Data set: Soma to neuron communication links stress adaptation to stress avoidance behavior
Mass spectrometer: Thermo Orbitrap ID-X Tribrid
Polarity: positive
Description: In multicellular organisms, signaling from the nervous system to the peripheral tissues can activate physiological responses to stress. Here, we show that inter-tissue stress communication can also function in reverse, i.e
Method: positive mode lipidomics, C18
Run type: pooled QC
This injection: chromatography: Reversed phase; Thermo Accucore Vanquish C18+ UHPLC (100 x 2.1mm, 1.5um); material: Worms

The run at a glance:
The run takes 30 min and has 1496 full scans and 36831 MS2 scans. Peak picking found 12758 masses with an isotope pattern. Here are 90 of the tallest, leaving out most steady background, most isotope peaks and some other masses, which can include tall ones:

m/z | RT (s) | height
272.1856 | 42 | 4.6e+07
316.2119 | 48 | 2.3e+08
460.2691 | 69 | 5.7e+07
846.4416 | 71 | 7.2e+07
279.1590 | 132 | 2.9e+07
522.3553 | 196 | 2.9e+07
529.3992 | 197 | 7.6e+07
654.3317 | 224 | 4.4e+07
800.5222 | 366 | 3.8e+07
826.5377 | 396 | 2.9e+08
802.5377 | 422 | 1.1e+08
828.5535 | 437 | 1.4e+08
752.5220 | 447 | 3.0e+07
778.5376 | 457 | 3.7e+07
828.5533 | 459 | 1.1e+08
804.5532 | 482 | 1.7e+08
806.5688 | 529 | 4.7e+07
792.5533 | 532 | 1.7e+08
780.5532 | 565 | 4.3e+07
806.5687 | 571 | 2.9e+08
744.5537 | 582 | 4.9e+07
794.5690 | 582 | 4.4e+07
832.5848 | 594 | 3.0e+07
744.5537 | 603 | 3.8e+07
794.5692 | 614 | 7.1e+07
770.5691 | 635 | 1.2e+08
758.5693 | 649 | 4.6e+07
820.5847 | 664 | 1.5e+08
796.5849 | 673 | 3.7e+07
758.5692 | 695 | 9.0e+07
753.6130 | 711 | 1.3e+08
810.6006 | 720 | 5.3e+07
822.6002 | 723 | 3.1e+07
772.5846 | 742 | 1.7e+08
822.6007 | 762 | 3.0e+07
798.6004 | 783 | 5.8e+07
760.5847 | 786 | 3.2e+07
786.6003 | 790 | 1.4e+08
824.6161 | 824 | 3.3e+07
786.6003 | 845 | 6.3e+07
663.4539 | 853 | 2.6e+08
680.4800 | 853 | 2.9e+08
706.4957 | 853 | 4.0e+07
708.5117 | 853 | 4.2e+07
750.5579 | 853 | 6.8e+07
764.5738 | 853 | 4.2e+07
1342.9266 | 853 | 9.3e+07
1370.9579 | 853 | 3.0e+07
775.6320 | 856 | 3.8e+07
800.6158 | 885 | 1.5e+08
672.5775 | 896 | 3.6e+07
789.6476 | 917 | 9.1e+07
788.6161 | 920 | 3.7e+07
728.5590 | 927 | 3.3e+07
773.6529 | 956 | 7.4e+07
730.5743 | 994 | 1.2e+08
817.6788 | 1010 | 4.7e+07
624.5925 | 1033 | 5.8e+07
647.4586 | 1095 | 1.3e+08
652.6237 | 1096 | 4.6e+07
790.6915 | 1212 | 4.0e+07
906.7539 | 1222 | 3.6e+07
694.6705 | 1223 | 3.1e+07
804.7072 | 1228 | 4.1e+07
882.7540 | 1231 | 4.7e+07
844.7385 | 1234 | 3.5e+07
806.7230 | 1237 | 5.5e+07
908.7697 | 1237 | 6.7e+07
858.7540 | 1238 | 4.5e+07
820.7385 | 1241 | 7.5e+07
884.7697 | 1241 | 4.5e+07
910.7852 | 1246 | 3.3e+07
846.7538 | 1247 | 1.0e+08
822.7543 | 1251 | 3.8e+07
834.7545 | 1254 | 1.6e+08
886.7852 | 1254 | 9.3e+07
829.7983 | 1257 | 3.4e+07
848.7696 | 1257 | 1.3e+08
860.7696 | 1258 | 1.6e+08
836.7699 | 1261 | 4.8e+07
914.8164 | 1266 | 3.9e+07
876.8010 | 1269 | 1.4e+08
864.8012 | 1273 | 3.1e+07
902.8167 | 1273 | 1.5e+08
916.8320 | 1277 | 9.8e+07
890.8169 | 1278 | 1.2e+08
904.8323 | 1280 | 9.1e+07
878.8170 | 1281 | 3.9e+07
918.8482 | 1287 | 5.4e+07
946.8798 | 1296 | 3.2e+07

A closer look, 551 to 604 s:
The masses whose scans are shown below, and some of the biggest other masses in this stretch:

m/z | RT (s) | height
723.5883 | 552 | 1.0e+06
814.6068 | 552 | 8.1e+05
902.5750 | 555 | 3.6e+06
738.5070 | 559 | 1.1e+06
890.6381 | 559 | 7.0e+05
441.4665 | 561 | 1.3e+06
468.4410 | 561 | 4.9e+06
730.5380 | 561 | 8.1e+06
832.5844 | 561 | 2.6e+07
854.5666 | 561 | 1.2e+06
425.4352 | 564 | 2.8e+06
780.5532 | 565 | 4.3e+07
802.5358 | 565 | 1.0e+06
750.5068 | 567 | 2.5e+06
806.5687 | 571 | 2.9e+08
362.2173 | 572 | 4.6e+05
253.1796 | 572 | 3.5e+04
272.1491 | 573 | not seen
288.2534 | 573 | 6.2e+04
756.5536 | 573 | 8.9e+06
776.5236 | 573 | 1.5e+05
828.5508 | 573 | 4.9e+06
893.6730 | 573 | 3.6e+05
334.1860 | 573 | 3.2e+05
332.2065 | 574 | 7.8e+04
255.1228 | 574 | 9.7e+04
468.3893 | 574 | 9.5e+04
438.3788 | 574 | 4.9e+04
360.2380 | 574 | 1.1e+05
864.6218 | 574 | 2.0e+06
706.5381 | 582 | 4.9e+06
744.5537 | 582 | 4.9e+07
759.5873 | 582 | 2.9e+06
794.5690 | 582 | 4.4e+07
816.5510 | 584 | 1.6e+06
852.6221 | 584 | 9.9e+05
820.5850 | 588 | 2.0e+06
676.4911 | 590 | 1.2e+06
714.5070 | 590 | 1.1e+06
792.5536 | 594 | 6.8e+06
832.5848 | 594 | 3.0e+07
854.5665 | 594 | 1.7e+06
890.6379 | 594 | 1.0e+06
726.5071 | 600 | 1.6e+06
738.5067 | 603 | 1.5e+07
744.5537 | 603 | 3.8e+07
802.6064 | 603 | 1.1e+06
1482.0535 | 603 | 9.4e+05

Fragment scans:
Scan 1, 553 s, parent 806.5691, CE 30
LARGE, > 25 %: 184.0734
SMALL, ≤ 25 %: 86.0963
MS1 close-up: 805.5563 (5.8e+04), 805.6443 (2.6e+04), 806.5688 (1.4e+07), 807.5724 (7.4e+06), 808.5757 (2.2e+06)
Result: [M+H]+ of PC 38:6, C46H80NO8P.
Peak assignments: m/z 184.0734 C5H15NO4P+

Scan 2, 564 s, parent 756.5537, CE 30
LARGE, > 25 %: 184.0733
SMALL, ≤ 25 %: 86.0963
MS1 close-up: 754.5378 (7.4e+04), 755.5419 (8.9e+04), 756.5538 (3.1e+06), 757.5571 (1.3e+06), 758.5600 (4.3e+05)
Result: C42H79NO8P+; most likely C42H78NO8P as [M+H]+. No structure assigned.
Peak assignments: m/z 184.0733 C5H15NO4P+

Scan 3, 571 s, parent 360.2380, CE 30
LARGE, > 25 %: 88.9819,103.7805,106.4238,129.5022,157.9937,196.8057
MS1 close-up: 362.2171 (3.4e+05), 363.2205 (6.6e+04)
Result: Ion formula probably C18H34NO6+. A better scan would help confirm this. Some main peaks are unassigned, so the spectrum may be mixed.

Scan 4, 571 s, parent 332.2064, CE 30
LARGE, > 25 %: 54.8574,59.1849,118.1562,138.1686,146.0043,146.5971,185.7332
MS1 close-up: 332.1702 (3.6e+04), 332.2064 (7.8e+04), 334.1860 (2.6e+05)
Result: Ion formula C16H30NO6+; adduct and structure open. A better scan would help confirm this. Some main peaks are unassigned, so the spectrum may be mixed.

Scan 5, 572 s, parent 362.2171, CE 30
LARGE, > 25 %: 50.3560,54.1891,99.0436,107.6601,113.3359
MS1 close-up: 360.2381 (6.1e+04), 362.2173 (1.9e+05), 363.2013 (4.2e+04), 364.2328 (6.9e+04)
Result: Ion formula C17H32NO7+; adduct and structure open. A better scan would help confirm this. Some main peaks are unassigned, so the spectrum may be mixed.

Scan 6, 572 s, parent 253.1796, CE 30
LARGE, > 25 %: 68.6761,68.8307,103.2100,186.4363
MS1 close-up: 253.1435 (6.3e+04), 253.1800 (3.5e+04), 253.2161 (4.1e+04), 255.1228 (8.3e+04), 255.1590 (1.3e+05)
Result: Ion formula probably C15H25O3+. A better scan would help confirm this. Some main peaks are unassigned, so the spectrum may be mixed. The spectrum may be mixed.

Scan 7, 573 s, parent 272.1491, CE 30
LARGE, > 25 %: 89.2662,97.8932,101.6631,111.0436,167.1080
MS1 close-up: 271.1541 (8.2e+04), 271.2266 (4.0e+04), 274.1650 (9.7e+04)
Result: Ion formula C13H22NO5+; adduct and structure open. A better scan would help confirm this. Some main peaks are unassigned, so the spectrum may be mixed.

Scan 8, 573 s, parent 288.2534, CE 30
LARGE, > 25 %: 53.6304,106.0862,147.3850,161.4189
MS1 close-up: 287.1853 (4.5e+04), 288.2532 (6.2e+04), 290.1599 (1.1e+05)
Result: Ion formula C16H34NO3+; adduct and structure open. A better scan would help confirm this. Some main peaks are unassigned, so the spectrum may be mixed.

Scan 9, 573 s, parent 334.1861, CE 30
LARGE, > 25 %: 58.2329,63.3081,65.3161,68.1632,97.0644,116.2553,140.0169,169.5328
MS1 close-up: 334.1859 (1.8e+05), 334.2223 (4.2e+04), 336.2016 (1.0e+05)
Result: Ion formula probably C15H28NO7+. A better scan would help confirm this. Some main peaks are unassigned, so the spectrum may be mixed.

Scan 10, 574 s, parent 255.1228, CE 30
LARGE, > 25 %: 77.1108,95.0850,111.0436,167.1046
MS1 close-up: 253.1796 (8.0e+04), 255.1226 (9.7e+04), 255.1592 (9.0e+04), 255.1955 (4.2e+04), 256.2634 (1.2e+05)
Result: Ion formula C13H19O5+; adduct and structure open. Another ion of the same compound would help confirm this.
Peak assignments: m/z 95.0850 C7H11+; m/z 111.0436 C6H7O2+

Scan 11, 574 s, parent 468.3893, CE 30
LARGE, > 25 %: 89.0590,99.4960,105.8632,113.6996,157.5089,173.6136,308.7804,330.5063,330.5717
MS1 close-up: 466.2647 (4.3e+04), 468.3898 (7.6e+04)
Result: Ion formula probably C24H54NO7+. A better scan would help confirm this. Some main peaks are unassigned, so the spectrum may be mixed.

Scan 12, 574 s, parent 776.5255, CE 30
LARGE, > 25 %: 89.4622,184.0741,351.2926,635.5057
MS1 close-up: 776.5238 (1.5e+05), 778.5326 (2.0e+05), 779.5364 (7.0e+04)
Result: Ion formula probably C44H75NO8P+. A better scan would help confirm this.

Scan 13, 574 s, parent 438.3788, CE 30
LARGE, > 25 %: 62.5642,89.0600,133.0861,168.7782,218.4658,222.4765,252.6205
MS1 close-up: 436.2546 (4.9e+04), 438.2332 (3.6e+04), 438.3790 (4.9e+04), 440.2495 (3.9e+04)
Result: Ion formula probably C23H52NO6+. A better scan would help confirm this. Some main peaks are unassigned, so the spectrum may be mixed.

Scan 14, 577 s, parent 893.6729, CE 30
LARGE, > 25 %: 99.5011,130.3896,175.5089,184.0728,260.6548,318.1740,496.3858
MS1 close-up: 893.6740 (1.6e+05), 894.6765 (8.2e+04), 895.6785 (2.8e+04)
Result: Ion formula probably C51H94N2O8P+.
Peak assignments: m/z 184.0728 C5H15NO4P+; m/z 496.3858 C28H52N2O5+•

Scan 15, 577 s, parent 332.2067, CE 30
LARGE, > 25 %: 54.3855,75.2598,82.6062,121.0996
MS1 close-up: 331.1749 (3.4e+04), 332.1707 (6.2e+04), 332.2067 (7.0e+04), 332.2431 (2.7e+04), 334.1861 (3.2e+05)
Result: Ion formula C16H30NO6+; adduct and structure open. A better scan would help confirm this. Some main peaks are unassigned, so the spectrum may be mixed. The spectrum may be mixed.

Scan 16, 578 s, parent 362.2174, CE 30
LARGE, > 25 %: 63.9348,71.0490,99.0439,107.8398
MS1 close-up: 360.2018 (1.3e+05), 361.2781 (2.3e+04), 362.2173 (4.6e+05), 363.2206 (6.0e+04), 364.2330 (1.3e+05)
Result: Ion formula probably C17H32NO7+. A better scan would help confirm this. Some main peaks are unassigned, so the spectrum may be mixed.

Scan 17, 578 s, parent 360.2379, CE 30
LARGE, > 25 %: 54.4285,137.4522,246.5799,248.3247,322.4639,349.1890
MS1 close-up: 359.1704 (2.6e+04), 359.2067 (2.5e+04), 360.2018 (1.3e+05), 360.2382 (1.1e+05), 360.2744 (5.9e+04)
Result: Ion formula probably C18H34NO6+. A better scan would help confirm this. Some main peaks are unassigned, so the spectrum may be mixed. The spectrum may be mixed.

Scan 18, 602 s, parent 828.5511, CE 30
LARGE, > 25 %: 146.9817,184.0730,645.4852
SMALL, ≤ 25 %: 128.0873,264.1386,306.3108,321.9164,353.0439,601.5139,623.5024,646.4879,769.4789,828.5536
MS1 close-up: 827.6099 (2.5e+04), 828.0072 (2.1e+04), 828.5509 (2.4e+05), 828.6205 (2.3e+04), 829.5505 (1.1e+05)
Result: This mass peaks at the same time as that of scan 1, and the two masses fit one molecule, C46H80NO8P, as [M+H]+ there and [M+Na]+ here. Tentatively the lipid PC 38:6 (C46H80NO8P, [M+Na]+).
Peak assignments: m/z 146.9817 C2H5NaO4P+; m/z 264.1386 C18H18NO+; m/z 601.5139 C37H70NaO4+; m/z 623.5024 C41H67O4+; m/z 769.4789 C43H71NaO8P+ loss of C3H9N; m/z 828.5536 C46H80NNaO8P+ precursor

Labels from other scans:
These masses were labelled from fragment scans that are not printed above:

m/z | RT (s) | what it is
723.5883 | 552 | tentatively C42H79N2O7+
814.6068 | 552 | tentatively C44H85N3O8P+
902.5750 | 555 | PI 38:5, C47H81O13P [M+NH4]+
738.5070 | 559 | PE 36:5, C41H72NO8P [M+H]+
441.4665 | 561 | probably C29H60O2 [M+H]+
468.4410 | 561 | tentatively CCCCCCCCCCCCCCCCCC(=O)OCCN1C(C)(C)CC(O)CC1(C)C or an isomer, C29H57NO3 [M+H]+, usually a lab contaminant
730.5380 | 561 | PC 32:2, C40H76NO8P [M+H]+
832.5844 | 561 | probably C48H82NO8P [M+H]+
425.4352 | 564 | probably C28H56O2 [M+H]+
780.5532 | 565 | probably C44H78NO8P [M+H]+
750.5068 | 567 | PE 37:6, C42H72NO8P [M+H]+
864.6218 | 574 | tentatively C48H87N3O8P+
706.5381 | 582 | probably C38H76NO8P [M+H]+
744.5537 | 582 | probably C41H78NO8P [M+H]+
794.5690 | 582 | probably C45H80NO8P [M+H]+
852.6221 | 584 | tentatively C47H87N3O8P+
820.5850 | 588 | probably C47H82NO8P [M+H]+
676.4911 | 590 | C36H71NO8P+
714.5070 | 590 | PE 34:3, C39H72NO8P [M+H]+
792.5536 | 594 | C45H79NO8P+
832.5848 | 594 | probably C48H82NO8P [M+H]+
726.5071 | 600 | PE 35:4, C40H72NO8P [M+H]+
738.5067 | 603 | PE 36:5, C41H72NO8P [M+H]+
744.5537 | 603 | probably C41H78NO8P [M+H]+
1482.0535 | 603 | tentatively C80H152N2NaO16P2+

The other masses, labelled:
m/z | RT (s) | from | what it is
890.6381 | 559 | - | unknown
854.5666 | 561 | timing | probably [M+Na]+ of the molecule that gives 832.5844 (C48H82NO8P)
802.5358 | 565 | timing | probably [M+Na]+ of the molecule that gives 780.5532 (C44H78NO8P)
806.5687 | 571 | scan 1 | PC 38:6, C46H80NO8P [M+H]+
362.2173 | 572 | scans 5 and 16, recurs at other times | probably C17H32NO7+ (the spectrum may be mixed) (perhaps background, or a peak's tail)
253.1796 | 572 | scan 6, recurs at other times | tentatively C15H25O3+ (the spectrum may be mixed) (perhaps background, or a peak's tail)
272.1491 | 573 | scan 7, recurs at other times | probably C13H22NO5+ (the spectrum may be mixed) (not in the survey scan, so doubtful) (perhaps background, or a peak's tail)
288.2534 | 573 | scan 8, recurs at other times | probably C16H34NO3+ (the spectrum may be mixed) (perhaps background, or a peak's tail)
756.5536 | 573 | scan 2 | probably C42H78NO8P [M+H]+
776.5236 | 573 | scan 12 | tentatively C44H75NO8P+
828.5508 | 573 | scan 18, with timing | probably [M+Na]+ of the molecule that gives 806.5687 (PC 38:6)
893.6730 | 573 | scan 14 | tentatively C51H94N2O8P+
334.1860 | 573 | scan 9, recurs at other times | tentatively C15H28NO7+ (the spectrum may be mixed) (perhaps background, or a peak's tail)
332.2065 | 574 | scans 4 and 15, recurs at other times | probably C16H30NO6+ (the spectrum may be mixed) (perhaps background, or a peak's tail)
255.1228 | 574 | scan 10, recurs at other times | probably C13H19O5+ (perhaps background, or a peak's tail)
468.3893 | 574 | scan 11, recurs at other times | tentatively C24H54NO7+ (the spectrum may be mixed) (perhaps background, or a peak's tail)
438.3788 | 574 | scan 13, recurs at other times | tentatively C23H52NO6+ (the spectrum may be mixed) (perhaps background, or a peak's tail)
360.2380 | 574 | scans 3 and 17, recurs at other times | tentatively C18H34NO6+ (the spectrum may be mixed) (perhaps background, or a peak's tail)
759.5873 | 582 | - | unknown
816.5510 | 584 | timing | probably [M+Na]+ of the molecule that gives 794.5690 (C45H80NO8P)
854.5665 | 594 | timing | probably [M+Na]+ of the molecule that gives 832.5848 (C48H82NO8P)
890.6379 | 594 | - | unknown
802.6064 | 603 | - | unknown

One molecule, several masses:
- At 561 s, 2 masses probably come from one molecule, C48H82NO8P: 832.5844 [M+H]+ and 854.5666 [M+Na]+.
- At 565 s, 2 masses probably come from one molecule, C44H78NO8P: 780.5532 [M+H]+ and 802.5358 [M+Na]+.
- At 571 s, 2 masses probably come from one molecule, PC 38:6 (C46H80NO8P): 806.5687 [M+H]+ and 828.5508 [M+Na]+.
- At 582 s, 2 masses probably come from one molecule, C45H80NO8P: 794.5690 [M+H]+ and 816.5510 [M+Na]+.
- At 594 s, 2 masses probably come from one molecule, C48H82NO8P: 832.5848 [M+H]+ and 854.5665 [M+Na]+.